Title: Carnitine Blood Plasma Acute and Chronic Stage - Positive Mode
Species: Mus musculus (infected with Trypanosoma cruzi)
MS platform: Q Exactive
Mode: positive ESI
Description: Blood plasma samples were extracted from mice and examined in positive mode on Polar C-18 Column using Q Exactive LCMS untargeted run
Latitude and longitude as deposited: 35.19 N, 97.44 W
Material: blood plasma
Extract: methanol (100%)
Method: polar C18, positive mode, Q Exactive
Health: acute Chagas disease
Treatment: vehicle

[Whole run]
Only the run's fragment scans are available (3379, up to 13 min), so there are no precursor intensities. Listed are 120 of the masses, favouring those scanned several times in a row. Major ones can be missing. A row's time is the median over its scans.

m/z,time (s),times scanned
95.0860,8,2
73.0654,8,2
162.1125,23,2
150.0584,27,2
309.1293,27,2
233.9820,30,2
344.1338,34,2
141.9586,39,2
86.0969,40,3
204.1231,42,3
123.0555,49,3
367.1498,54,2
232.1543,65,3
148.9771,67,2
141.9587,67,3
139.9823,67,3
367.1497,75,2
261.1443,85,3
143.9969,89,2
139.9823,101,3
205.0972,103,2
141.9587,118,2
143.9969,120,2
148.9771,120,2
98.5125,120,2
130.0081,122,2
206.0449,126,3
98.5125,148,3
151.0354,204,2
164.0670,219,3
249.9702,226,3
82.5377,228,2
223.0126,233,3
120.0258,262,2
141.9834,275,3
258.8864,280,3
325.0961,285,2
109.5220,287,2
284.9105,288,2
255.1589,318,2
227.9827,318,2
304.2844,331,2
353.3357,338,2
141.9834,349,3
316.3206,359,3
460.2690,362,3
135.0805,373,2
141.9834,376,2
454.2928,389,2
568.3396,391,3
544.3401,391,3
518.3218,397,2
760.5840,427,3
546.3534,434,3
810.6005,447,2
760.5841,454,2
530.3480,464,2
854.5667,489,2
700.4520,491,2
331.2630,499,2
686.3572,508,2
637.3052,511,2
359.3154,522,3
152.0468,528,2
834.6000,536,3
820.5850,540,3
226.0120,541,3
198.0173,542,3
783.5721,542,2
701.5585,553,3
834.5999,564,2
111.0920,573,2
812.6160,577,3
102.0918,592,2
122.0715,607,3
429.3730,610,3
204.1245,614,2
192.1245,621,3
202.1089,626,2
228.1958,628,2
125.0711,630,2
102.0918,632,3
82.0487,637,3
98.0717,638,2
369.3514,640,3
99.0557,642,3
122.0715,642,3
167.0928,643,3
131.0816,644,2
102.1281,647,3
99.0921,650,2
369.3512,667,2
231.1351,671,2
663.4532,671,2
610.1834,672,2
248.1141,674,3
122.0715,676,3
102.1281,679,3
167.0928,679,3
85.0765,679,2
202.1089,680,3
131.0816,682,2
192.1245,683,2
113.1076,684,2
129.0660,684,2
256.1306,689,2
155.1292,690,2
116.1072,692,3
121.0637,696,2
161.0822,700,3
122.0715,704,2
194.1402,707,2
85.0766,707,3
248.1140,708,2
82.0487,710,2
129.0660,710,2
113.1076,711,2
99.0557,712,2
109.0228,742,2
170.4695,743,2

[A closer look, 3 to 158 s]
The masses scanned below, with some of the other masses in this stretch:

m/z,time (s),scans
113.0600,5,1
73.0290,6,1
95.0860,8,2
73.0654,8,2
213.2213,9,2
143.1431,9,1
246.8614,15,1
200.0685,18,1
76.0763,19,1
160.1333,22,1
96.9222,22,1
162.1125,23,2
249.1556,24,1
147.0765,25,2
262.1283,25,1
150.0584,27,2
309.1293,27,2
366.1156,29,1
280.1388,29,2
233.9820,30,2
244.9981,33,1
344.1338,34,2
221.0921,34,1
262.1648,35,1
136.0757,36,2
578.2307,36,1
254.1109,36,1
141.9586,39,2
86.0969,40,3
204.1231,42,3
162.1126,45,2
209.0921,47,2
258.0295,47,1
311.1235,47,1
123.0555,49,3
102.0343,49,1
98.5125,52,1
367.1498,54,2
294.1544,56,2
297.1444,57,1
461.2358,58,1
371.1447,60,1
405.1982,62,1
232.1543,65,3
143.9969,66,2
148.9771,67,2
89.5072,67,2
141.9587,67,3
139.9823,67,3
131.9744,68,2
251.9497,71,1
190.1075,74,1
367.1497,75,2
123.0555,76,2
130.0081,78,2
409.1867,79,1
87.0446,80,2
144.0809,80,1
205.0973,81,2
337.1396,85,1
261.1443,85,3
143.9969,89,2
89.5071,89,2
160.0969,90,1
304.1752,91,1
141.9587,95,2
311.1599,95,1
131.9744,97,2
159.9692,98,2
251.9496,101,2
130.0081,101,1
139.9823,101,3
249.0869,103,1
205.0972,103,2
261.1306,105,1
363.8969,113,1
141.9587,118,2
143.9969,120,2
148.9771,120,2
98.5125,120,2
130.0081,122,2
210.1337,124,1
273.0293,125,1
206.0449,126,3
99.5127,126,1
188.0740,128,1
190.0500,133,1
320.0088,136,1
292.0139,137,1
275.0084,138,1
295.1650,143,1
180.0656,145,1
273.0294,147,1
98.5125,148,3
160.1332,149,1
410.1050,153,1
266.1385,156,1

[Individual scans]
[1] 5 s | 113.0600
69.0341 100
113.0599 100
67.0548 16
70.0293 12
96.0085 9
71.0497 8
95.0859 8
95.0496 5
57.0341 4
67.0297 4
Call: [M+H-H2O]+ of C6H10O3; best candidate, uncertain: (Hydroxyethyl)methacrylate, C=C(C)C(=O)OCCO.
Peak assignments:
  m/z 113.0599 C6H9O2+ precursor
  m/z 95.0496 C6H7O+ (loss of H2O)
  m/z 71.0497 C4H7O+ (loss of C2H2O)
  m/z 69.0341 C4H5O+ (loss of C2H4O)
  m/z 67.0548 C5H7+ (loss of CH2O2)
  m/z 57.0341 C3H5O+ (loss of C3H4O)
Chance of each structure for C6H10O3 [M+H-H2O]+:
  (Hydroxyethyl)methacrylate, C=C(C)C(=O)OCCO 0.63
  not listed 0.37

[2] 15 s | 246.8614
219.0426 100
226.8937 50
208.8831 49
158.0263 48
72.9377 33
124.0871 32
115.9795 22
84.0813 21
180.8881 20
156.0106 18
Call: Likely inorganic or metal-containing ion.

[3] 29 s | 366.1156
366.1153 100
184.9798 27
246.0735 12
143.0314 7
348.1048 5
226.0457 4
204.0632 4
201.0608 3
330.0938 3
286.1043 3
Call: Ion C15H21NNaO8+, likely [M+Na]+ of C15H21NO8; structure open.

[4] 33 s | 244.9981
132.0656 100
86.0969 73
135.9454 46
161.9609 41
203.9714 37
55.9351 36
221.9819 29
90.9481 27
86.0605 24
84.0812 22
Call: Likely inorganic or metal-containing ion.

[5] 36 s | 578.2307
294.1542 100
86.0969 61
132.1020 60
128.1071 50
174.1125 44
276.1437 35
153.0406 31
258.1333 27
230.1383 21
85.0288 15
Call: By mass alone: 86.0969 C5H12N+, 85.0288 C4H5O2+. Often a marker: 86.0969 (leucine or isoleucine immonium); isomers are possible. No confident formula. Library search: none.

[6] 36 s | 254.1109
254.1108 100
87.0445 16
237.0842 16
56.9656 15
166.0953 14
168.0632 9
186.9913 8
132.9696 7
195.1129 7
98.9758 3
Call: [M+Na]+ of C9H17N3O4; a weak lead is Gly-Gly-Val, CC(C)C(NC(=O)CNC(=O)CN)C(=O)O or something close to it. Likely class: Carboxylic acids and derivatives. This ion alone may not settle the call.
Peak assignments:
  m/z 254.1108 C9H17N3NaO4+ precursor
  m/z 237.0842 C9H14N2NaO4+ (loss of NH3)
  m/z 168.0632 C6H11NNaO3+ (loss of C3H6N2O)
  m/z 166.0953 C6H13N3NaO+ (loss of C3H4O3)
  m/z 87.0445 C4H7O2+ (loss of C5H10N3NaO2)

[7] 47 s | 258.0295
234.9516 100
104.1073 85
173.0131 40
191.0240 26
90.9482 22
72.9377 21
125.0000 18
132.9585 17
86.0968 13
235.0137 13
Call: Likely inorganic or metal-containing ion.

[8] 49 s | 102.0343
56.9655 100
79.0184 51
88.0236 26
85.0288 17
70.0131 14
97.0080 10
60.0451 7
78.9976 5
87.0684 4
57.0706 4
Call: No confident formula. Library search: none.

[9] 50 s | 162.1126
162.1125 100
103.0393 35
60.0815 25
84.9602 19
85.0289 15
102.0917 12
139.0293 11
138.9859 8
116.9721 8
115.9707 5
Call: Ion formula C7H16NO3+; adduct and structure open. A better scan would help confirm this.
Peak assignments:
  m/z 162.1125 C7H16NO3+ precursor
  m/z 103.0393 C4H7O3+ (loss of C3H9N)
  m/z 102.0917 C5H12NO+ (loss of C2H4O2)
  m/z 85.0289 C4H5O2+
  m/z 60.0815 C3H10N+ (loss of C4H6O3)

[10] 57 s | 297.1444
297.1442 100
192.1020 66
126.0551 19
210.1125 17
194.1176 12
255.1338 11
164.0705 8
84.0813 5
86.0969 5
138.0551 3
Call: Ion C14H21N2O5+, likely [M+H]+ of C14H20N2O5; structure open. Likely class: Carboxylic acids and derivatives.
Peak assignments:
  m/z 297.1442 C14H21N2O5+ precursor
  m/z 255.1338 C12H19N2O4+ (loss of C2H2O)
  m/z 210.1125 C11H16NO3+ (loss of C3H5NO2)
  m/z 194.1176 C11H16NO2+ (loss of C3H5NO3)
  m/z 192.1020 C11H14NO2+ (loss of C3H7NO3)
  m/z 164.0705 C9H10NO2+ (loss of C5H11NO3)
  m/z 138.0551 C7H8NO2+ (loss of C7H13NO3)
  m/z 126.0551 C6H8NO2+ (loss of C8H13NO3)
  m/z 86.0969 C5H12N+
  m/z 84.0813 C5H10N+
Chance of each structure for C14H20N2O5 [M+H]+:
  CC(=O)NC(CCCCn1cc(O)c(=O)cc1C)C(=O)O (in silico) 0.07
  CC(=O)NC(CCCCn1ccc(=O)c(O)c1C)C(=O)O (in silico) 0.05
  CC(=O)NC(CCCCNCC(=O)c1ccco1)C(=O)O (in silico) 0.04
  not listed 0.84

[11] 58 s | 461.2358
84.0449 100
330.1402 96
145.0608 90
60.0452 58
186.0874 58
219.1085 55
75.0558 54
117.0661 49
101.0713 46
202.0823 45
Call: Ion C18H33N6O8+, likely [M+H]+ of C18H32N6O8; structure open.
Peak assignments:
  m/z 219.1085 C7H15N4O4+
  m/z 202.0823 C7H12N3O4+
  m/z 186.0874 C7H12N3O3+
  m/z 145.0608 C5H9N2O3+
  m/z 117.0661 C4H9N2O2+
  m/z 101.0713 C4H9N2O+
  m/z 84.0449 C4H6NO+
  m/z 75.0558 C2H7N2O+
  m/z 60.0452 C2H6NO+
Chance of each structure for C18H32N6O8 [M+H]+:
  CC(C)CC(NC(=O)C(CCC(N)=O)NC(=O)CNC(=O)CNC(=O)C(N)CO)C(=O)O (in silico) 0.13
  not listed 0.87

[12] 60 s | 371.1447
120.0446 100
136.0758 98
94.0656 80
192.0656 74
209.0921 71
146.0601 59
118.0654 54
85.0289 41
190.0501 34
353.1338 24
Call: Ion C16H23N2O8+, likely [M+H]+ of C16H22N2O8; structure open. Likely class: Organooxygen compounds.
Peak assignments:
  m/z 353.1338 C16H21N2O7+ (loss of H2O)
  m/z 209.0921 C10H13N2O3+ (loss of C6H10O5)
  m/z 192.0656 C10H10NO3+ (loss of C6H13NO5)
  m/z 190.0501 C10H8NO3+ (loss of C6H15NO5)
  m/z 146.0601 C9H8NO+
  m/z 136.0758 C8H10NO+
  m/z 120.0446 C7H6NO+
  m/z 118.0654 C8H8N+
  m/z 94.0656 C6H8N+
  m/z 85.0289 C4H5O2+
Chance of each structure for C16H22N2O8 [M+H]+:
  NC(CC(=O)c1ccccc1NC1OC(CO)C(O)C(O)C1O)C(=O)O 0.19
  Nc1ccccc1C(=O)CC(NC1OC(CO)C(O)C(O)C1O)C(=O)O (in silico) 0.09
  Nc1ccccc1C(=O)CC(NCC(=O)C(O)C(O)C(O)CO)C(=O)O (in silico) 0.03
  not listed 0.69

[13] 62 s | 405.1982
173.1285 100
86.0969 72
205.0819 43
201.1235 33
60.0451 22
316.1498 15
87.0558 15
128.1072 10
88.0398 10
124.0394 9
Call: Ion C16H29N4O8+, likely [M+H]+ of C16H28N4O8; structure open. Likely class: Polypeptides.
Peak assignments:
  m/z 316.1498 C13H22N3O6+ (loss of C3H7NO2)
  m/z 205.0819 C7H13N2O5+
  m/z 201.1235 C9H17N2O3+
  m/z 173.1285 C8H17N2O2+
  m/z 128.1072 C7H14NO+
  m/z 124.0394 C6H6NO2+
  m/z 88.0398 C3H6NO2+
  m/z 87.0558 C3H7N2O+
  m/z 86.0969 C5H12N+
  m/z 60.0451 C2H6NO+
Chance of each structure for C16H28N4O8 [M+H]+:
  CC(C)CC(NC(=O)C(N)CO)C(=O)NC(CC(=O)O)C(=O)NC(C)C(=O)O (in silico) 0.17
  not listed 0.83

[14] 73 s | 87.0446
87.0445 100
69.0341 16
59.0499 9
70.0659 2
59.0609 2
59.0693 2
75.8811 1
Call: Losses from the precursor: H2O to 69.0341, CO to 59.0499. By mass alone: 69.0341 C4H5O+, 59.0499 C3H7O+. No confident formula. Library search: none.

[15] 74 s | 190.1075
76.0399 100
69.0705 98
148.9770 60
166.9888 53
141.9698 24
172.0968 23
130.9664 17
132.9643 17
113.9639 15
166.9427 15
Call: Tentative composition C8H16NO4+. This spectrum alone may not be enough to confirm it. Some main peaks are unassigned, so the spectrum may be mixed.

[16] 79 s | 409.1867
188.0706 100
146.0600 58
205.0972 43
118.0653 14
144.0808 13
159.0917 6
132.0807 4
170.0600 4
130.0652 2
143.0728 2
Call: Ion formula C22H25N4O4+; adduct and structure open. Likely class: Indoles and derivatives.
Peak assignments:
  m/z 205.0972 C11H13N2O2+
  m/z 188.0706 C11H10NO2+
  m/z 159.0917 C10H11N2+
  m/z 146.0600 C9H8NO+
  m/z 144.0808 C10H10N+
  m/z 118.0653 C8H8N+

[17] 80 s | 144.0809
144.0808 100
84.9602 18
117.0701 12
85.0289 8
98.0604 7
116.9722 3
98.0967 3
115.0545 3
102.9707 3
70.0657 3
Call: Tentative composition C10H10N+. May be an in-source fragment.

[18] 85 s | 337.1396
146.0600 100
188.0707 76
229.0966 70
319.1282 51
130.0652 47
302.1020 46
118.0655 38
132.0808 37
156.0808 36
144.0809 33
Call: Ion C16H21N2O6+, likely [M+H]+ of C16H20N2O6; structure open.
Peak assignments:
  m/z 302.1020 C16H16NO5+ (loss of H2O + NH3)
  m/z 188.0707 C11H10NO2+ (loss of C5H11NO4)
  m/z 156.0808 C11H10N+ (loss of C5H11NO6)
  m/z 146.0600 C9H8NO+ (loss of C7H13NO5)
  m/z 144.0809 C10H10N+ (loss of C6H11NO6)
  m/z 132.0808 C9H10N+
  m/z 130.0652 C9H8N+
  m/z 118.0655 C8H8N+
Chance of each structure for C16H20N2O6 [M+H]+:
  NC(Cc1cn(C2OCC(O)C(O)C2O)c2ccccc12)C(=O)O 0.08
  NC(Cc1c(C2OCC(O)C(O)C2O)[nH]c2ccccc12)C(=O)O 0.08
  NC(Cc1cn(C2OC(CO)C(O)C2O)c2ccccc12)C(=O)O (in silico) 0.05
  O=C(O)C1Cc2c([nH]c3ccccc23)C(C(O)C(O)C(O)CO)N1 0.05
  not listed 0.74

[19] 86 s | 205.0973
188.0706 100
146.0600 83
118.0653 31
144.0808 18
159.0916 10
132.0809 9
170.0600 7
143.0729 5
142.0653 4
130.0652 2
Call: [M+H]+, C11H12N2O2, NC(Cc1c[nH]c2ccccc12)C(=O)O, Tryptophan [level 2] Ambiguous: O=C(O)CNCc1c[nH]c2ccccc12 fits too. Class: Indoles and derivatives.
Peak assignments:
  m/z 188.0706 C11H10NO2+ (loss of NH3)
  m/z 170.0600 C11H8NO+ (loss of H2O + NH3)
  m/z 159.0916 C10H11N2+ (loss of CH2O2)
  m/z 146.0600 C9H8NO+ (loss of C2H5NO)
  m/z 144.0808 C10H10N+ (loss of CH3NO2)
  m/z 142.0653 C10H8N+ (loss of CH5NO2)
  m/z 132.0809 C9H10N+ (loss of C2H3NO2)
  m/z 130.0652 C9H8N+ (loss of C2H5NO2)
  m/z 118.0653 C8H8N+ (loss of C3H5NO2)

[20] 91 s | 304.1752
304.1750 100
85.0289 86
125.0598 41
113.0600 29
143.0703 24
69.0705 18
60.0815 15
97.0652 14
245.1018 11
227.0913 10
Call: acylcarnitine; CAR 7:1;O2; C14H25NO6; [M+H]+.
Peak assignments:
  m/z 304.1750 C14H26NO6+ precursor
  m/z 245.1018 C11H17O6+ (loss of C3H9N)
  m/z 227.0913 C11H15O5+
  m/z 143.0703 C7H11O3+ (loss of C7H15NO3)
  m/z 125.0598 C7H9O2+ (loss of C7H17NO4)
  m/z 113.0600 C6H9O2+ (loss of C8H17NO4)
  m/z 97.0652 C6H9O+
  m/z 85.0289 C4H5O2+
  m/z 69.0705 C5H9+
  m/z 60.0815 C3H10N+

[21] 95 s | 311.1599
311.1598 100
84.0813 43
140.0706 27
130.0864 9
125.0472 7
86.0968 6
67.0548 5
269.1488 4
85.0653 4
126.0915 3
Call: Ion C15H23N2O5+, likely [M+H]+ of C15H22N2O5; structure open. Likely class: Carboxylic acids and derivatives.
Peak assignments:
  m/z 311.1598 C15H23N2O5+ precursor
  m/z 140.0706 C7H10NO2+ (loss of C8H13NO3)
  m/z 130.0864 C6H12NO2+ (loss of C9H11NO3)
  m/z 126.0915 C7H12NO+ (loss of C8H11NO4)
  m/z 125.0472 C6H7NO2+•
  m/z 86.0968 C5H12N+
  m/z 85.0653 C5H9O+
  m/z 84.0813 C5H10N+
  m/z 67.0548 C5H7+
Chance of each structure for C15H22N2O5 [M+H]+:
  COc1cn(CCCCC(NC(C)=O)C(=O)O)c(C)cc1=O (in silico) 0.07
  CCc1c(O)c(=O)ccn1CCCCC(NC(C)=O)C(=O)O (in silico) 0.03
  not listed 0.90

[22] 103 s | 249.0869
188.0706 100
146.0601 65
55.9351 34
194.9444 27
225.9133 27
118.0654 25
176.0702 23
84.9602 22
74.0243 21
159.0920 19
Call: Ion C12H13N2O4+, likely [M+H]+ of C12H12N2O4; structure open.
Peak assignments:
  m/z 188.0706 C11H10NO2+ (loss of CH3NO2)
  m/z 176.0702 C10H10NO2+ (loss of C2H3NO2)
  m/z 159.0920 C10H11N2+ (loss of C2H2O4)
  m/z 146.0601 C9H8NO+ (loss of C3H5NO3)
  m/z 118.0654 C8H8N+ (loss of C4H5NO4)
  m/z 74.0243 C2H4NO2+ (loss of C10H9NO2)
Chance of each structure for C12H12N2O4 [M+H]+:
  2-(carboxyamino)-3-(1H-indol-3-yl)propanoic acid, O=C(O)NC(Cc1c[nH]c2ccccc12)C(=O)O 0.11
  3-(2-amino-2-carboxyethyl)indole-1-carboxylic acid, NC(Cc1cn(C(=O)O)c2ccccc12)C(=O)O 0.03
  not listed 0.86

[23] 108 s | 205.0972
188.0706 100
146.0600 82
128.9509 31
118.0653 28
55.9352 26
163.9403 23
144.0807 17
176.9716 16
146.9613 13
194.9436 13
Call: [M+H]+ of C11H12N2O2, probably Tryptophan, NC(Cc1c[nH]c2ccccc12)C(=O)O. Likely class: Indoles and derivatives. A better scan would help confirm this.
Peak assignments:
  m/z 188.0706 C11H10NO2+ (loss of NH3)
  m/z 146.0600 C9H8NO+ (loss of C2H5NO)
  m/z 144.0807 C10H10N+ (loss of CH3NO2)
  m/z 118.0653 C8H8N+ from *c1c[nH]c2ccccc12
Chance of each structure for C11H12N2O2 [M+H]+:
  Tryptophan, NC(Cc1c[nH]c2ccccc12)C(=O)O 0.79
  not listed 0.21

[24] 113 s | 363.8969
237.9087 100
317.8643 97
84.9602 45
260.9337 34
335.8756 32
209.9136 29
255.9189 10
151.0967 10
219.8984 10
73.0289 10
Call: Likely inorganic or metal-containing ion.

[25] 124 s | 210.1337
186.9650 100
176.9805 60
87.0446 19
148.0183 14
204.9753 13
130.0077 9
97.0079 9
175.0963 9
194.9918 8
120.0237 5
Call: Tentative composition C8H20NO5+. This spectrum alone may not be enough to confirm it. Some main peaks are unassigned, so the spectrum may be mixed.

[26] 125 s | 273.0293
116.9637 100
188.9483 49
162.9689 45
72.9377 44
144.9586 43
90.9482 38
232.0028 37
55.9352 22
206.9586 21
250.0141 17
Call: Likely inorganic or metal-containing ion.

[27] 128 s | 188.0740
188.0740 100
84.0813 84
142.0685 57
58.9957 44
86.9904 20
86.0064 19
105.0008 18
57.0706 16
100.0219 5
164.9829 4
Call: Ion C8H14NO2S+, likely [M+H]+ of C8H13NO2S; structure open. Likely class: Carboxylic acids and derivatives.
Peak assignments:
  m/z 188.0740 C8H14NO2S+ precursor
  m/z 142.0685 C7H12NS+ (loss of CH2O2)
  m/z 105.0008 C3H5O2S+ (loss of C5H9N)
  m/z 100.0219 C4H6NS+ (loss of C4H8O2)
  m/z 86.9904 C3H3OS+ (loss of C5H11NO)
  m/z 86.0064 C3H4NS+ (loss of C5H10O2)
  m/z 84.0813 C5H10N+ (loss of C3H4O2S)
  m/z 58.9957 C2H3S+ (loss of C6H11NO2)
  m/z 57.0706 C4H9+ (loss of C4H5NO2S)
Chance of each structure for C8H13NO2S [M+H]+:
  2-butan-2-yl-4,5-dihydro-1,3-thiazole-4-carboxylic acid, CCC(C)C1=NC(C(=O)O)CS1 0.34
  CCCCC1=NC(C(=O)O)CS1 (in silico) 0.11
  not listed 0.55

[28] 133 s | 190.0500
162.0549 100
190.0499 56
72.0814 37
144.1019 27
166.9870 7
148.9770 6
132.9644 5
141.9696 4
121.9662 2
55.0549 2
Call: Ion C10H8NO3+, likely [M+H]+ of C10H7NO3; structure open.
Peak assignments:
  m/z 190.0499 C10H8NO3+ precursor
  m/z 162.0549 C9H8NO2+ (loss of CO)

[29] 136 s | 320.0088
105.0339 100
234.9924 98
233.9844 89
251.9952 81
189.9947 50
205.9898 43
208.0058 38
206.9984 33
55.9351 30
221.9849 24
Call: Likely iron adduct ion: FeC12H12N2O5+.

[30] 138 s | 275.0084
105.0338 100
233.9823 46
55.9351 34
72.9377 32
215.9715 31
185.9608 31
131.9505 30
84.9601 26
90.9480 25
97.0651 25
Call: Likely inorganic or metal-containing ion.

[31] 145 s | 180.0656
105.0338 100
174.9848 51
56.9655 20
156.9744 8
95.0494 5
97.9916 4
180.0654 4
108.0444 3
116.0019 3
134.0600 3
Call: Ion formula C9H10NO3+; adduct and structure open. Likely class: Benzene and substituted derivatives.
Peak assignments:
  m/z 180.0654 C9H10NO3+ precursor
  m/z 105.0338 C7H5O+ (loss of C2H5NO2)
  m/z 95.0494 C6H7O+ (loss of C3H3NO2)

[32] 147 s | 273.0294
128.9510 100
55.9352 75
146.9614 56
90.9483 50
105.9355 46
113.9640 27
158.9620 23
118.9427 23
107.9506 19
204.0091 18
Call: Likely inorganic or metal-containing ion.

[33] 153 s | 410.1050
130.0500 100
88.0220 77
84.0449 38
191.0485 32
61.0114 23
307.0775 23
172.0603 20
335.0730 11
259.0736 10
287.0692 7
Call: Ion C14H24N3O7S2+, likely [M+H]+ of C14H23N3O7S2; structure open. Likely class: Carboxylic acids and derivatives.
Peak assignments:
  m/z 335.0730 C12H19N2O5S2+ (loss of C2H5NO2)
  m/z 287.0692 C11H15N2O5S+ (loss of C3H9NO2S)
  m/z 191.0485 C6H11N2O3S+
  m/z 172.0603 C7H10NO4+
  m/z 130.0500 C5H8NO3+
  m/z 88.0220 C3H6NS+
  m/z 84.0449 C4H6NO+
  m/z 61.0114 C2H5S+
Chance of each structure for C14H23N3O7S2 [M+H]+:
  CSCSCC(NC(=O)CCC(NC(C)=O)C(=O)O)C(=O)NCC(=O)O (in silico) 0.21
  CSCSCC(NC(=O)C(CCC(=O)O)NC(C)=O)C(=O)NCC(=O)O 0.08
  not listed 0.71

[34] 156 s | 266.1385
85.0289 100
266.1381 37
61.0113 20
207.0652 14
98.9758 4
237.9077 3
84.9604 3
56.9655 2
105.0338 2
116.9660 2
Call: Losses from the precursor: C3H9N to 207.0652. Ranked ion formulas (unconfirmed): C14H20NO4+, score 0.57. Under C14H20NO4+: fragments: 207.0652 C11H11O4+, 85.0289 C4H5O2+. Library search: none.

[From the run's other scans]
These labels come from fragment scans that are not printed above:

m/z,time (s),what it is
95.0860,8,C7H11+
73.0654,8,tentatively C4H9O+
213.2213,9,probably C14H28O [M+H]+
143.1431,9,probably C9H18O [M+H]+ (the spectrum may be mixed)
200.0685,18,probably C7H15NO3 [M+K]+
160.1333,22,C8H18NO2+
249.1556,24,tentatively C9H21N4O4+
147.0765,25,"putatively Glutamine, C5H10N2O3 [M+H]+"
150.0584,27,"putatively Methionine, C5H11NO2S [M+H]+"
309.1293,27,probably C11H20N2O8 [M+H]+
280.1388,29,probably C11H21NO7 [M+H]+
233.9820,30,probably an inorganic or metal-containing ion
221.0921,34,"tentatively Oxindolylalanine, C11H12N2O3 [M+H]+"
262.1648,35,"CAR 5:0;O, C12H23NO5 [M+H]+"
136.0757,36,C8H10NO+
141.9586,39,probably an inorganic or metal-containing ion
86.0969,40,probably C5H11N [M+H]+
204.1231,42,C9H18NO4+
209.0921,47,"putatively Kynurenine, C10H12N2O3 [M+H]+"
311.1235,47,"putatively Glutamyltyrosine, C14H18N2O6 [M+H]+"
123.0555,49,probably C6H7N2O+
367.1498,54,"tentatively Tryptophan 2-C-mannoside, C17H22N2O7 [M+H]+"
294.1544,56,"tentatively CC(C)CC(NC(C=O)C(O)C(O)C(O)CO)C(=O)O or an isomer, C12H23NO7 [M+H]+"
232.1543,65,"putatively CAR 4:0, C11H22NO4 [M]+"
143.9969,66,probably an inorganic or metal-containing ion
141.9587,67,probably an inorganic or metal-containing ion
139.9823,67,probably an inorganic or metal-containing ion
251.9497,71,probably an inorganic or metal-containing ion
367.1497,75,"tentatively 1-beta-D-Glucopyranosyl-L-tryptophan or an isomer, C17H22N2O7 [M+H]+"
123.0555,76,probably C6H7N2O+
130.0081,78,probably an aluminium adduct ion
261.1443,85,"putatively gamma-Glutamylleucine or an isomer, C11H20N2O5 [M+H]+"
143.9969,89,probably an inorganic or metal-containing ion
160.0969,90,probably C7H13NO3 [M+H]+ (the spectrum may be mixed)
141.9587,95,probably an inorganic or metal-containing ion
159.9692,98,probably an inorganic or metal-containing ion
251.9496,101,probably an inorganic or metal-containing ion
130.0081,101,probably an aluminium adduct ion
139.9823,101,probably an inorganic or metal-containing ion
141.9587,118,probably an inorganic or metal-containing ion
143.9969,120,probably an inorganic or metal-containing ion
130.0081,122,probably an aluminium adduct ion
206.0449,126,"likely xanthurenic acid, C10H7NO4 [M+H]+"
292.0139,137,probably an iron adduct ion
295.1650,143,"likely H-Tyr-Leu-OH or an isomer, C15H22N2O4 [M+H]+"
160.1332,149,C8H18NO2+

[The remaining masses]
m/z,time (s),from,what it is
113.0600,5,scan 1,"tentatively (Hydroxyethyl)methacrylate, C6H10O3 [M+H-H2O]+, usually a lab contaminant"
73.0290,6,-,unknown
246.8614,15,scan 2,probably an inorganic or metal-containing ion
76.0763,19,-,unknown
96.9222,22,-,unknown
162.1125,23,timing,probably [M+H]+ of the molecule that gives 200.0685 (C7H15NO3)
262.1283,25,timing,probably [M+H-H2O]+ of the molecule that gives 280.1388 (C11H21NO7)
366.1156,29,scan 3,probably C15H21NO8 [M+Na]+
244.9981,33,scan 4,probably an inorganic or metal-containing ion
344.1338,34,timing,probably [M+H]+ of the molecule that gives 366.1156 (C15H21NO8)
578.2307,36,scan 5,unknown
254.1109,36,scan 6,"tentatively Gly-Gly-Val or an isomer, C9H17N3O4 [M+Na]+"
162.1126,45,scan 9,probably C7H16NO3+
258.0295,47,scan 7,probably an inorganic or metal-containing ion
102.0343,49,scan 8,unknown
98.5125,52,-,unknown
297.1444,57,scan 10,probably C14H20N2O5 [M+H]+
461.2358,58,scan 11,probably C18H32N6O8 [M+H]+
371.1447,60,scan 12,probably C16H22N2O8 [M+H]+
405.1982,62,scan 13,probably C16H28N4O8 [M+H]+
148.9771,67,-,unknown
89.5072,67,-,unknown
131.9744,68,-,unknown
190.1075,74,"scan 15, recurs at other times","tentatively C8H16NO4+ (the spectrum may be mixed) (perhaps background, or a peak's tail)"
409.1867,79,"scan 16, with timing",probably [2M+H]+ of the molecule that gives 205.0973 (putatively Tryptophan or an isomer)
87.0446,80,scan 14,unknown
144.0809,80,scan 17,tentatively C10H10N+
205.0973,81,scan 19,"putatively Tryptophan or an isomer, C11H12N2O2 [M+H]+"
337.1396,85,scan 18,probably C16H20N2O6 [M+H]+
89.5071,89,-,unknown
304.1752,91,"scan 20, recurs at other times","CAR 7:1;O2, C14H25NO6 [M+H]+ (perhaps background, or a peak's tail)"
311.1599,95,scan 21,probably C15H22N2O5 [M+H]+
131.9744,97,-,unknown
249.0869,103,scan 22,probably C12H12N2O4 [M+H]+
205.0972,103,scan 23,"likely Tryptophan, C11H12N2O2 [M+H]+"
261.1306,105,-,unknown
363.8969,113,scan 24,probably an inorganic or metal-containing ion
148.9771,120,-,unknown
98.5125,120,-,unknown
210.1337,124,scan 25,tentatively C8H20NO5+ (the spectrum may be mixed)
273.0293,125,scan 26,probably an inorganic or metal-containing ion
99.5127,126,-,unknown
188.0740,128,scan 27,probably C8H13NO2S [M+H]+
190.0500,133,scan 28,probably C10H7NO3 [M+H]+
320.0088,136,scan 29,probably an iron adduct ion
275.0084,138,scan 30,probably an inorganic or metal-containing ion
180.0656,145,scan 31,C9H10NO3+
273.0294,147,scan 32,probably an inorganic or metal-containing ion
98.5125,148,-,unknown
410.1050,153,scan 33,probably C14H23N3O7S2 [M+H]+
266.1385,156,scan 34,unknown

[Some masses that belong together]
- At 18 s, 2 masses probably come from one molecule, C7H15NO3: 200.0685 [M+K]+ and 162.1125 [M+H]+.
- At 29 s, 2 masses probably come from one molecule, C15H21NO8: 366.1156 [M+Na]+ and 344.1338 [M+H]+.
- At 29 s, 2 masses probably come from one molecule, C11H21NO7: 280.1388 [M+H]+ and 262.1283 [M+H-H2O]+.
- At 81 s, 2 masses probably come from one molecule, putatively Tryptophan or an isomer (C11H12N2O2): 205.0973 [M+H]+ and 409.1867 [2M+H]+.